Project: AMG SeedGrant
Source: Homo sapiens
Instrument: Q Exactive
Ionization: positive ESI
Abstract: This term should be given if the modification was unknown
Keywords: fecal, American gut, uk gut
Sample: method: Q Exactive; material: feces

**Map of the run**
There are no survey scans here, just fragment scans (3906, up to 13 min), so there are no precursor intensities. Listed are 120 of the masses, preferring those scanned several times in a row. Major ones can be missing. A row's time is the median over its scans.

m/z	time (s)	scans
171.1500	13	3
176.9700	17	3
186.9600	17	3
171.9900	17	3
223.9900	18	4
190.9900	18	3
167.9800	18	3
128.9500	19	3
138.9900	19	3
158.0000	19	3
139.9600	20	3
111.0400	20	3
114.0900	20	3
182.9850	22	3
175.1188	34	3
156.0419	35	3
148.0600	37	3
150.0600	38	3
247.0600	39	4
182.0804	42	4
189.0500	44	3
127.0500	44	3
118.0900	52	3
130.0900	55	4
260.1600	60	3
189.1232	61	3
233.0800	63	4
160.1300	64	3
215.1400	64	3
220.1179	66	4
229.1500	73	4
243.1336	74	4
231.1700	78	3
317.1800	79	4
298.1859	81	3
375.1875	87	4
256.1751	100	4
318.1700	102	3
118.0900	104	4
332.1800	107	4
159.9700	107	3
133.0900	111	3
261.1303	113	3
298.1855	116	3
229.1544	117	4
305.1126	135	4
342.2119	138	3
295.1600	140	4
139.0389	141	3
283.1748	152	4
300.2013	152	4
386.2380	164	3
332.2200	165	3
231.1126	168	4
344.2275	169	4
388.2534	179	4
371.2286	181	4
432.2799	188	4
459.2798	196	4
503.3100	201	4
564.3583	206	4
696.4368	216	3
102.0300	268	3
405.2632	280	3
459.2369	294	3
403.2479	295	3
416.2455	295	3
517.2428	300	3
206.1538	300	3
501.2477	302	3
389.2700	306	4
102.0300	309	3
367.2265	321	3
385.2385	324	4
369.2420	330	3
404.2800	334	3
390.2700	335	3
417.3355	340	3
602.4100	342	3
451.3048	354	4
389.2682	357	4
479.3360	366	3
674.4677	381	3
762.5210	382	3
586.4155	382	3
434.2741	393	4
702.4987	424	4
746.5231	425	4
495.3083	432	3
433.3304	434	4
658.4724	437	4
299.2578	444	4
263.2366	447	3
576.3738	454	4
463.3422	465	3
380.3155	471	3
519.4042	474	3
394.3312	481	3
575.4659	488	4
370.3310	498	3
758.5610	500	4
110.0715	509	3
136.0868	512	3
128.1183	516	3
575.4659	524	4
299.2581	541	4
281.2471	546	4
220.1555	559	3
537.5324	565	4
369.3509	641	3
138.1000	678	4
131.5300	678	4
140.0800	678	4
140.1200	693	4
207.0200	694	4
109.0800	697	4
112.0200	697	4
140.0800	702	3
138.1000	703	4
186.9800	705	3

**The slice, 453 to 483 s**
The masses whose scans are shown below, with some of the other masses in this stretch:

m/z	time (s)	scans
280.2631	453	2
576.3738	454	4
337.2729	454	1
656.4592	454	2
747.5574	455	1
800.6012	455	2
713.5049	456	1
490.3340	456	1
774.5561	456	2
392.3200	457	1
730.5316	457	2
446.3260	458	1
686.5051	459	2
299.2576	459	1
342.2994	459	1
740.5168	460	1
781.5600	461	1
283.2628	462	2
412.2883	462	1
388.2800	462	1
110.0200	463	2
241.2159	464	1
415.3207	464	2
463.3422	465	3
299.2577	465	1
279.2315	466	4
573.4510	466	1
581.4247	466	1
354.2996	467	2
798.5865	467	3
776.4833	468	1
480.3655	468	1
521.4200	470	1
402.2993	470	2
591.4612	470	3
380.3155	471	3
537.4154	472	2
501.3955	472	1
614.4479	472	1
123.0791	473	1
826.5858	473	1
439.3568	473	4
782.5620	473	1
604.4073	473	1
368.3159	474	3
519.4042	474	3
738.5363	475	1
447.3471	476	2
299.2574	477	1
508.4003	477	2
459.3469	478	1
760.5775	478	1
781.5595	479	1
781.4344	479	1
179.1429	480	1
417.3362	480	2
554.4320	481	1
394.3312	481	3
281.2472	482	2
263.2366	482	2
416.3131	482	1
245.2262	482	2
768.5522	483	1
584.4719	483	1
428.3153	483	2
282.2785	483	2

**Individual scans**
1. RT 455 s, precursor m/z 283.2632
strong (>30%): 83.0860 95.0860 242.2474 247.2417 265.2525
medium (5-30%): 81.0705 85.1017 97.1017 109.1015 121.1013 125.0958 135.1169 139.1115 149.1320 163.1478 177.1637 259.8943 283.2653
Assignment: By mass alone: 139.1115 C9H15O+, 125.0958 C8H13O+, 109.1015 C8H13+, 97.1017 C7H13+, 95.0860 C7H11+, 85.1017 C6H13+, 83.0860 C6H11+.

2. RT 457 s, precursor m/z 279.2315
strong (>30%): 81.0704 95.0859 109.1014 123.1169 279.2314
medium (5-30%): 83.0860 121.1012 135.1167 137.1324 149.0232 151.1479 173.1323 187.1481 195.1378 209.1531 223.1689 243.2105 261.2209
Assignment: FA 18:3, C18H30O2, [M+H]+ (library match). (fatty acid).
Peaks:
- 279.2314 = C18H31O2+ precursor
- 261.2209 = C18H29O+ (loss of H2O)
- 243.2105 = C18H27+ (loss of 2 H2O)
- 223.1689 = C14H23O2+ (loss of C4H8)
- 209.1531 = C13H21O2+ (loss of C5H10)
- 195.1378 = C12H19O2+ (loss of C6H12)
- 151.1479 = C11H19+ (loss of C7H12O2)
- 137.1324 = C10H17+ (loss of C8H14O2)
- 135.1167 = C10H15+ (loss of C8H16O2)
- 123.1169 = C9H15+ (loss of C9H16O2)
- 121.1012 = C9H13+ (loss of C9H18O2)
- 109.1014 = C8H13+ (loss of C10H18O2)
- 95.0859 = C7H11+ (loss of C11H20O2)
- 83.0860 = C6H11+ (loss of C12H20O2)
- 81.0704 = C6H9+ (loss of C12H22O2)

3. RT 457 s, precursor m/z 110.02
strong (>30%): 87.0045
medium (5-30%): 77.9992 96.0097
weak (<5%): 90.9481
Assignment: Reads as inorganic or metal-containing ion.

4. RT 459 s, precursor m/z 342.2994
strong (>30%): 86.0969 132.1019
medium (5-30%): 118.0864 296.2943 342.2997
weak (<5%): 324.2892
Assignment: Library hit: Leu-C14:0; C20H39NO3; [M+H]+; CCCCCCCCCCCCCC(=O)NC(CC(C)C)C(=O)O. Chain isomers are possible.
Peaks:
- 342.2997 = C20H40NO3+ precursor
- 324.2892 = C20H38NO2+ (loss of H2O)
- 296.2943 = C19H38NO+ (loss of CH2O2)
- 132.1019 = C6H14NO2+
- 118.0864 = C5H12NO2+
- 86.0969 = C5H12N+

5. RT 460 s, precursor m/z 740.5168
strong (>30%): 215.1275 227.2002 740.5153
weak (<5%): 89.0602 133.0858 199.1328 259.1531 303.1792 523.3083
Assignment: Unknown.

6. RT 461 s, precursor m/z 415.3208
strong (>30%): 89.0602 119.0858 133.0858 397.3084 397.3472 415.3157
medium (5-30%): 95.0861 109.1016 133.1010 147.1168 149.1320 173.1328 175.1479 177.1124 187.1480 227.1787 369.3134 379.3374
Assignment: By mass alone: 173.1328 C13H17+, 149.1320 C11H17+, 147.1168 C11H15+, 133.1010 C10H13+, 133.0858 C6H13O3+, 119.0858 C9H11+, 109.1016 C8H13+, 95.0861 C7H11+, 89.0602 C4H9O2+. Often a marker: 133.0858 (polyethylene glycol unit), 89.0602 (polyethylene glycol unit); isomers are possible.

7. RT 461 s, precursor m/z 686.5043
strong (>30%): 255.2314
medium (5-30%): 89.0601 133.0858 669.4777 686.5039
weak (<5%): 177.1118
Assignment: By mass alone: 133.0858 C6H13O3+, 89.0601 C4H9O2+.

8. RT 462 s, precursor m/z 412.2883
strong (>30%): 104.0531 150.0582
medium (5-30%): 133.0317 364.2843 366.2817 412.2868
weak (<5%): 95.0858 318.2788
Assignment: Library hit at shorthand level: FA 18:2 amide of methionine | C23H41NO3S | [M+H]+. Class: N-acyl amide.
Peaks:
- 412.2868 = C23H42NO3S+ precursor
- 364.2843 = C22H38NO3+ (loss of CH4S)
- 318.2788 = C21H36NO+ (loss of C2H6O2S)
- 150.0582 = C5H12NO2S+
- 133.0317 = C5H9O2S+
- 104.0531 = C4H10NS+
- 95.0858 = C7H11+

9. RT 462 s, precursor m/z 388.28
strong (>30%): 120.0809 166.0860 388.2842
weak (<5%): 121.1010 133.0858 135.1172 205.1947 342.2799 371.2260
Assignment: By mass alone: 120.0809 C8H10N+. Often a marker: 120.0809 (phenylalanine immonium); isomers are possible.

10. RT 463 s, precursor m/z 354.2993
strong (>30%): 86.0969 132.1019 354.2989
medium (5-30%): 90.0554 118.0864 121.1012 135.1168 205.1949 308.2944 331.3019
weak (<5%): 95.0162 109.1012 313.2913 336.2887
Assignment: [M+H]+ of FA 15:1 amide of leucine, C21H39NO3; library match, given at the level the spectrum supports. Belongs to N-acyl amide.
Peaks:
- 354.2989 = C21H40NO3+ precursor
- 336.2887 = C21H38NO2+ (loss of H2O)
- 308.2944 = C20H38NO+ (loss of CH2O2)
- 205.1949 = C15H25+ (loss of C6H15NO3)
- 135.1168 = C10H15+
- 132.1019 = C6H14NO2+
- 121.1012 = C9H13+
- 118.0864 = C5H12NO2+
- 109.1012 = C8H13+
- 90.0554 = C3H8NO2+
- 86.0969 = C5H12N+

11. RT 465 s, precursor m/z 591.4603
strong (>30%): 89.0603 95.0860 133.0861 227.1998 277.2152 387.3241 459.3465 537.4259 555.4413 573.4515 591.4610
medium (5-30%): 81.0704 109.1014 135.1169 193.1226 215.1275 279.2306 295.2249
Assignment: By mass alone: 135.1169 C10H15+, 133.0861 C6H13O3+, 109.1014 C8H13+, 95.0860 C7H11+, 89.0603 C4H9O2+, 81.0704 C6H9+. Often a marker: 133.0861 (polyethylene glycol unit), 89.0603 (polyethylene glycol unit); isomers are possible.

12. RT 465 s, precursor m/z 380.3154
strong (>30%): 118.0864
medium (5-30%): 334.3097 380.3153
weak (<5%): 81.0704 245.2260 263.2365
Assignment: C23H41NO3, seen as [M+H]+: FA 18:2 amide of valine. Compound class: N-acyl amide.
Peaks:
- 380.3153 = C23H42NO3+ precursor
- 334.3097 = C22H40NO+ (loss of CH2O2)
- 263.2365 = C18H31O+ (loss of C5H11NO2)
- 245.2260 = C18H29+ (loss of C5H13NO3)
- 118.0864 = C5H12NO2+
- 81.0704 = C6H9+

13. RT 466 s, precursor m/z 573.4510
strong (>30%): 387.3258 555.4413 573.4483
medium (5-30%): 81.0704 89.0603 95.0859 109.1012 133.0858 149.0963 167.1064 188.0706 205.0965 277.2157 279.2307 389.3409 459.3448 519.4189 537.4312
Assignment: By mass alone: 149.0963 C10H13O+, 133.0858 C6H13O3+, 109.1012 C8H13+, 95.0859 C7H11+, 89.0603 C4H9O2+, 81.0704 C6H9+. Often a marker: 133.0858 (polyethylene glycol unit), 89.0603 (polyethylene glycol unit); isomers are possible.

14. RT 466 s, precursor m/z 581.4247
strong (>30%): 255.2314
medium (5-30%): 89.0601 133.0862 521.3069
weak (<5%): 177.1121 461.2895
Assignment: By mass alone: 133.0862 C6H13O3+, 89.0601 C4H9O2+.

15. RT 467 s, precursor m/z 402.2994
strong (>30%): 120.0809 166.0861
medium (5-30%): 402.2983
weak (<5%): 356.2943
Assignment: FA 16:1 amide of phenylalanine, C25H39NO3, [M+H]+ (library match). The chain is known only by its carbons and double bonds. Belongs to N-acyl amide.
Peaks:
- 402.2983 = C25H40NO3+ precursor
- 356.2943 = C24H38NO+ (loss of CH2O2)
- 166.0861 = C9H12NO2+
- 120.0809 = C8H10N+

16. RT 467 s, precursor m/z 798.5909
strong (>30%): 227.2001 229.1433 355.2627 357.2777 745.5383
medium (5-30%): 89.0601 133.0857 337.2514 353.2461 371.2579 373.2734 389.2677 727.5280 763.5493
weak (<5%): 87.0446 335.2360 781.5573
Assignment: By mass alone: 133.0857 C6H13O3+, 89.0601 C4H9O2+.

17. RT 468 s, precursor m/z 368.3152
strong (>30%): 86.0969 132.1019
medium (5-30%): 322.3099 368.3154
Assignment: C22H41NO3, seen as [M+H]+: FA 16:1 amide of leucine. Class: N-acyl amide.
Peaks:
- 368.3154 = C22H42NO3+ precursor
- 322.3099 = C21H40NO+ (loss of CH2O2)
- 132.1019 = C6H14NO2+
- 86.0969 = C5H12N+

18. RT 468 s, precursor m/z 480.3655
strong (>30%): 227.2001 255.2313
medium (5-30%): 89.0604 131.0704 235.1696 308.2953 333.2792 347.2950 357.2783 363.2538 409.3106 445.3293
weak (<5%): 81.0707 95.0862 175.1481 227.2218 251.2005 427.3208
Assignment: By mass alone: 131.0704 C6H11O3+.

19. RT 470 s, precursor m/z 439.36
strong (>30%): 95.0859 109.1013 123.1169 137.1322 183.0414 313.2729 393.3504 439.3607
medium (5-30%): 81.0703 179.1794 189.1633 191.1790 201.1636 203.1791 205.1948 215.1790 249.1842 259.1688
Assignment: By mass alone: 137.1322 C10H17+, 123.1169 C9H15+, 109.1013 C8H13+, 95.0859 C7H11+, 81.0703 C6H9+.

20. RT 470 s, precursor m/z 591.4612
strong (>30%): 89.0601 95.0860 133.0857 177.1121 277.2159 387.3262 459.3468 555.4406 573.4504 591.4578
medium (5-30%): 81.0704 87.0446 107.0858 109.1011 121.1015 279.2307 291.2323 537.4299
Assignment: By mass alone: 133.0857 C6H13O3+, 121.1015 C9H13+, 109.1011 C8H13+, 107.0858 C8H11+, 95.0860 C7H11+, 89.0601 C4H9O2+, 87.0446 C4H7O2+, 81.0704 C6H9+. Often a marker: 133.0857 (polyethylene glycol unit), 89.0601 (polyethylene glycol unit); isomers are possible.

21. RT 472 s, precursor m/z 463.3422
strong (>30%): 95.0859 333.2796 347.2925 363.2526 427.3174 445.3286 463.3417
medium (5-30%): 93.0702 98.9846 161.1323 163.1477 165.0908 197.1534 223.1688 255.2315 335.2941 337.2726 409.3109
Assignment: By mass alone: 163.1477 C12H19+, 161.1323 C12H17+, 95.0859 C7H11+, 93.0702 C7H9+.

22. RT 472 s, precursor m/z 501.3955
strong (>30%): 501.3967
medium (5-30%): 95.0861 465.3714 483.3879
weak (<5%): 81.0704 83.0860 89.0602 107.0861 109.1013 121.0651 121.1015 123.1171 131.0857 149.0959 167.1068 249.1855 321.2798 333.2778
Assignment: By mass alone: 149.0959 C10H13O+, 131.0857 C10H11+, 123.1171 C9H15+, 121.1015 C9H13+, 121.0651 C8H9O+, 109.1013 C8H13+, 107.0861 C8H11+, 95.0861 C7H11+, 89.0602 C4H9O2+, 83.0860 C6H11+, 81.0704 C6H9+. Often a marker: 89.0602 (polyethylene glycol unit); isomers are possible.

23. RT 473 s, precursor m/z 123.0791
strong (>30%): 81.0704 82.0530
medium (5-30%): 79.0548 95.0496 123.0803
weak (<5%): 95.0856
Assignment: By mass alone: 95.0496 C6H7O+, 81.0704 C6H9+, 79.0548 C6H7+.

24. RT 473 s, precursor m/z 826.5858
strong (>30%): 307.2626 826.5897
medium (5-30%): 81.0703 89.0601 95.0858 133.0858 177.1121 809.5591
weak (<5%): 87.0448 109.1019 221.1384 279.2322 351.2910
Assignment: By mass alone: 133.0858 C6H13O3+, 95.0858 C7H11+, 89.0601 C4H9O2+, 81.0703 C6H9+. Often a marker: 133.0858 (polyethylene glycol unit), 89.0601 (polyethylene glycol unit); isomers are possible.

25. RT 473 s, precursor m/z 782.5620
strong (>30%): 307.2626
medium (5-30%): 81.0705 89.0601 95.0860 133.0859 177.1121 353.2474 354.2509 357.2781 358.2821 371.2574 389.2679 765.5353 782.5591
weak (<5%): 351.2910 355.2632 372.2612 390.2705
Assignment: By mass alone: 133.0859 C6H13O3+, 95.0860 C7H11+, 89.0601 C4H9O2+, 81.0705 C6H9+. Often a marker: 133.0859 (polyethylene glycol unit), 89.0601 (polyethylene glycol unit); isomers are possible.

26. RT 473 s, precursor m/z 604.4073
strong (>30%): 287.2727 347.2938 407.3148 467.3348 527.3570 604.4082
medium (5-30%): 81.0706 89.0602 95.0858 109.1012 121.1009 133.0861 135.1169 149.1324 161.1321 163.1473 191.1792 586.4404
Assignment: By mass alone: 161.1321 C12H17+, 149.1324 C11H17+, 135.1169 C10H15+, 133.0861 C6H13O3+, 121.1009 C9H13+, 109.1012 C8H13+, 95.0858 C7H11+, 89.0602 C4H9O2+. Often a marker: 133.0861 (polyethylene glycol unit), 89.0602 (polyethylene glycol unit); isomers are possible.

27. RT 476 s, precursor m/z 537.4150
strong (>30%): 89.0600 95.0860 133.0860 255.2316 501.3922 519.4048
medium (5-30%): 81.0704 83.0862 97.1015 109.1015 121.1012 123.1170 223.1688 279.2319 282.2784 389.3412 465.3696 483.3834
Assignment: By mass alone: 133.0860 C6H13O3+, 123.1170 C9H15+, 121.1012 C9H13+, 109.1015 C8H13+, 97.1015 C7H13+, 95.0860 C7H11+, 89.0600 C4H9O2+, 83.0862 C6H11+, 81.0704 C6H9+. Often a marker: 133.0860 (polyethylene glycol unit), 89.0600 (polyethylene glycol unit); isomers are possible.

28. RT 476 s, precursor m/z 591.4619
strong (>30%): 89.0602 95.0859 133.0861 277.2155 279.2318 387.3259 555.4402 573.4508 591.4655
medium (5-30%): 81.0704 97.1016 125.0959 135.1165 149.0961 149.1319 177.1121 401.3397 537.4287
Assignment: By mass alone: 149.1319 C11H17+, 149.0961 C10H13O+, 135.1165 C10H15+, 133.0861 C6H13O3+, 125.0959 C8H13O+, 97.1016 C7H13+, 95.0859 C7H11+, 89.0602 C4H9O2+, 81.0704 C6H9+. Often a marker: 133.0861 (polyethylene glycol unit), 89.0602 (polyethylene glycol unit); isomers are possible.

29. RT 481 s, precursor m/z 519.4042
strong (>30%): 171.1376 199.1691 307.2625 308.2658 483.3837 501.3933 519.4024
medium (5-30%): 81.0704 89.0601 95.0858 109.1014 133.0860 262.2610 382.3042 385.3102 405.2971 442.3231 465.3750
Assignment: By mass alone: 133.0860 C6H13O3+, 109.1014 C8H13+, 95.0858 C7H11+, 89.0601 C4H9O2+, 81.0704 C6H9+. Often a marker: 133.0860 (polyethylene glycol unit), 89.0601 (polyethylene glycol unit); isomers are possible.

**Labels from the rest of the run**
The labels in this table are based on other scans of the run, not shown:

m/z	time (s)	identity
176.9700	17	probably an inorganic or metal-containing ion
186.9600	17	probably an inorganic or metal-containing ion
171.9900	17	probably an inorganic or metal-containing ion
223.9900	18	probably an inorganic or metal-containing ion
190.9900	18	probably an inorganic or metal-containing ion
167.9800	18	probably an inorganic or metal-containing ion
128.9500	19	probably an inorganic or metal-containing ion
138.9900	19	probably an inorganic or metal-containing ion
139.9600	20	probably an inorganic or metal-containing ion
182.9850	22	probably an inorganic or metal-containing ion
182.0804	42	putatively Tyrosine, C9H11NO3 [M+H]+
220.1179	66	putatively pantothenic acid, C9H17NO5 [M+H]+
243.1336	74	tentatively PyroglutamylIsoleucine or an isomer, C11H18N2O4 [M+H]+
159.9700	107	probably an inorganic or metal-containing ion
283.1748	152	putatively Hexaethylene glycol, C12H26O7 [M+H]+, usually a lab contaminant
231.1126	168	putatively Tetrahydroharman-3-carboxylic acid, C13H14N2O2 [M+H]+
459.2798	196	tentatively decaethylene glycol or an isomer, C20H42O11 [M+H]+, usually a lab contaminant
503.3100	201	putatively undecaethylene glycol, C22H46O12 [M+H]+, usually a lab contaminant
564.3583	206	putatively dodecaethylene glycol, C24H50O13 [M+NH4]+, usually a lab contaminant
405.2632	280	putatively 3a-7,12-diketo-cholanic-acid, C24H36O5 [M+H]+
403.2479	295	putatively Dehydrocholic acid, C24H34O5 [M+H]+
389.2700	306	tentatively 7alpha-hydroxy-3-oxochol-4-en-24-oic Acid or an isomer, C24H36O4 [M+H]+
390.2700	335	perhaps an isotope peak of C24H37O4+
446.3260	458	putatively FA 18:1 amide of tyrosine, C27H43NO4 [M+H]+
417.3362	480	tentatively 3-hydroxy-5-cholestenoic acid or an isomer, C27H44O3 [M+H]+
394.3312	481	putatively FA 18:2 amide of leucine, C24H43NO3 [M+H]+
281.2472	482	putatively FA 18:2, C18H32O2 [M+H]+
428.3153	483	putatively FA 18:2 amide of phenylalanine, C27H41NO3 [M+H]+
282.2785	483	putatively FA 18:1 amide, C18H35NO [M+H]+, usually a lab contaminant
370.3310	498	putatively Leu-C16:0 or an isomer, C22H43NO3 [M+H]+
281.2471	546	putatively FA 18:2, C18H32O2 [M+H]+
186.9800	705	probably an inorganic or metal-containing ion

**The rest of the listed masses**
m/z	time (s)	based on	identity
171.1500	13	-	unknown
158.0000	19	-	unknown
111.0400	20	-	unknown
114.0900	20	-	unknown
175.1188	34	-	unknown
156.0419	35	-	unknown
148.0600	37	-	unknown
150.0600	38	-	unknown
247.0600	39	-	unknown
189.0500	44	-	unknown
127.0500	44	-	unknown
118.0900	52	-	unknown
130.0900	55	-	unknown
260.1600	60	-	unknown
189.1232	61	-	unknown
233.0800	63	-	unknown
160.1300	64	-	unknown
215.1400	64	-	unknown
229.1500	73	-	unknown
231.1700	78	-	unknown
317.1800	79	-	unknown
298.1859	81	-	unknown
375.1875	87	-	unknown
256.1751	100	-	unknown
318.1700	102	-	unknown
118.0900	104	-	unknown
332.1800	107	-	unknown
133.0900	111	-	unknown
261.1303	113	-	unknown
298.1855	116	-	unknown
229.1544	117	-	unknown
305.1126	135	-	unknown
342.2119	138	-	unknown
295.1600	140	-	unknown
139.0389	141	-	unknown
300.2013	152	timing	probably [M+NH4]+ of the molecule that gives 283.1748 (putatively Hexaethylene glycol), usually a lab contaminant
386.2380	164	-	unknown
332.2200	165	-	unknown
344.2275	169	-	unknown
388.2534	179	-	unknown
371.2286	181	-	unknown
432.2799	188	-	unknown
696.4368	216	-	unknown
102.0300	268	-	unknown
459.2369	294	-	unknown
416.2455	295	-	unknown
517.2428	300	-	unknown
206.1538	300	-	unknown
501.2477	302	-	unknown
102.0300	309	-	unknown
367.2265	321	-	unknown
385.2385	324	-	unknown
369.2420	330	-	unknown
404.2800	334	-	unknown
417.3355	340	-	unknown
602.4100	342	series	probably an ethoxylated polymer, in a series with steps of C2H4O
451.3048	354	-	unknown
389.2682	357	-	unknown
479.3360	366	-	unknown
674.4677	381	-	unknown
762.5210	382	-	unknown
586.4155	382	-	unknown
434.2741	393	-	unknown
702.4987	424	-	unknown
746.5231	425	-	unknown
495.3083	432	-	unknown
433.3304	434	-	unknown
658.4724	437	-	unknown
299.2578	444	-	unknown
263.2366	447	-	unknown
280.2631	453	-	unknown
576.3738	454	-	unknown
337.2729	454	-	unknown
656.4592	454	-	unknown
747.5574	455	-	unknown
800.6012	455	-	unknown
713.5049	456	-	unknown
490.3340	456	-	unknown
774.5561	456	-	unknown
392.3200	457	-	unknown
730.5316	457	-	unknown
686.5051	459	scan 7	unknown
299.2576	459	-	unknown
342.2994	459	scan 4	putatively Leu-C14:0 or an isomer, C20H39NO3 [M+H]+
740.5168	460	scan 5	unknown
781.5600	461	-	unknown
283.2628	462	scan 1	unknown
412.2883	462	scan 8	putatively FA 18:2 amide of methionine, C23H41NO3S [M+H]+
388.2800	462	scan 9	unknown
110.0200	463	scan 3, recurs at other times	probably an inorganic or metal-containing ion (perhaps background, or a peak's tail)
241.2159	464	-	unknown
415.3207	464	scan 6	unknown
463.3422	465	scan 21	unknown
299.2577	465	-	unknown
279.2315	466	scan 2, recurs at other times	putatively FA 18:3, C18H30O2 [M+H]+ (perhaps background, or a peak's tail)
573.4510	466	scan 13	unknown
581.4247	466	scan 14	unknown
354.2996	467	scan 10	putatively FA 15:1 amide of leucine, C21H39NO3 [M+H]+
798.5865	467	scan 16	unknown
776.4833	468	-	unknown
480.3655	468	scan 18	unknown
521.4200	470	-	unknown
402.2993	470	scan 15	putatively FA 16:1 amide of phenylalanine, C25H39NO3 [M+H]+
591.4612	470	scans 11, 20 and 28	unknown
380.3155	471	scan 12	putatively FA 18:2 amide of valine, C23H41NO3 [M+H]+
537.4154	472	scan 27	unknown
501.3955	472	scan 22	unknown
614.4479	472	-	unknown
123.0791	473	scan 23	unknown
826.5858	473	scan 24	unknown
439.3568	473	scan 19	unknown
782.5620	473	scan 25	unknown
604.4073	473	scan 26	unknown
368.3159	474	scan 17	putatively FA 16:1 amide of leucine, C22H41NO3 [M+H]+
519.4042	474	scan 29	unknown
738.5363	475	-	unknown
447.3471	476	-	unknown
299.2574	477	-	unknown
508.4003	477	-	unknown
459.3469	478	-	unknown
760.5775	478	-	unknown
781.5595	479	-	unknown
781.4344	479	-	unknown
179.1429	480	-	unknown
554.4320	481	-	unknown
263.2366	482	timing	probably [M+H-H2O]+ of the molecule that gives 281.2472 (putatively FA 18:2)
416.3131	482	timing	probably [M+Na]+ of the molecule that gives 394.3312 (putatively FA 18:2 amide of leucine)
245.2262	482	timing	probably [M+H-2H2O]+ of the molecule that gives 281.2472 (putatively FA 18:2)
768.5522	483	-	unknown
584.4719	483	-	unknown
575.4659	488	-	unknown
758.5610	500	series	probably an ethoxylated polymer, in a series with steps of C2H4O
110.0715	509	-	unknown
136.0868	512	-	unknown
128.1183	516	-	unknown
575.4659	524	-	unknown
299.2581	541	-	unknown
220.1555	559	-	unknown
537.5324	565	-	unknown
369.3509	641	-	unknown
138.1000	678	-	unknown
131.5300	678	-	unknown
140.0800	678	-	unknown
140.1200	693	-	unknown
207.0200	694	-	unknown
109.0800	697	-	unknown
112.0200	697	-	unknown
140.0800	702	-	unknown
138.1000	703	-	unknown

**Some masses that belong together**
- At 152 s, 2 masses probably come from one molecule, putatively Hexaethylene glycol (C12H26O7), usually a lab contaminant: 283.1748 [M+H]+ and 300.2013 [M+NH4]+.
- At 481 s, 2 masses probably come from one molecule, putatively FA 18:2 amide of leucine (C24H43NO3): 394.3312 [M+H]+ and 416.3131 [M+Na]+.
- At 482 s, 3 masses probably come from one molecule, putatively FA 18:2 (C18H32O2): 281.2472 [M+H]+, 263.2366 [M+H-H2O]+ and 245.2262 [M+H-2H2O]+.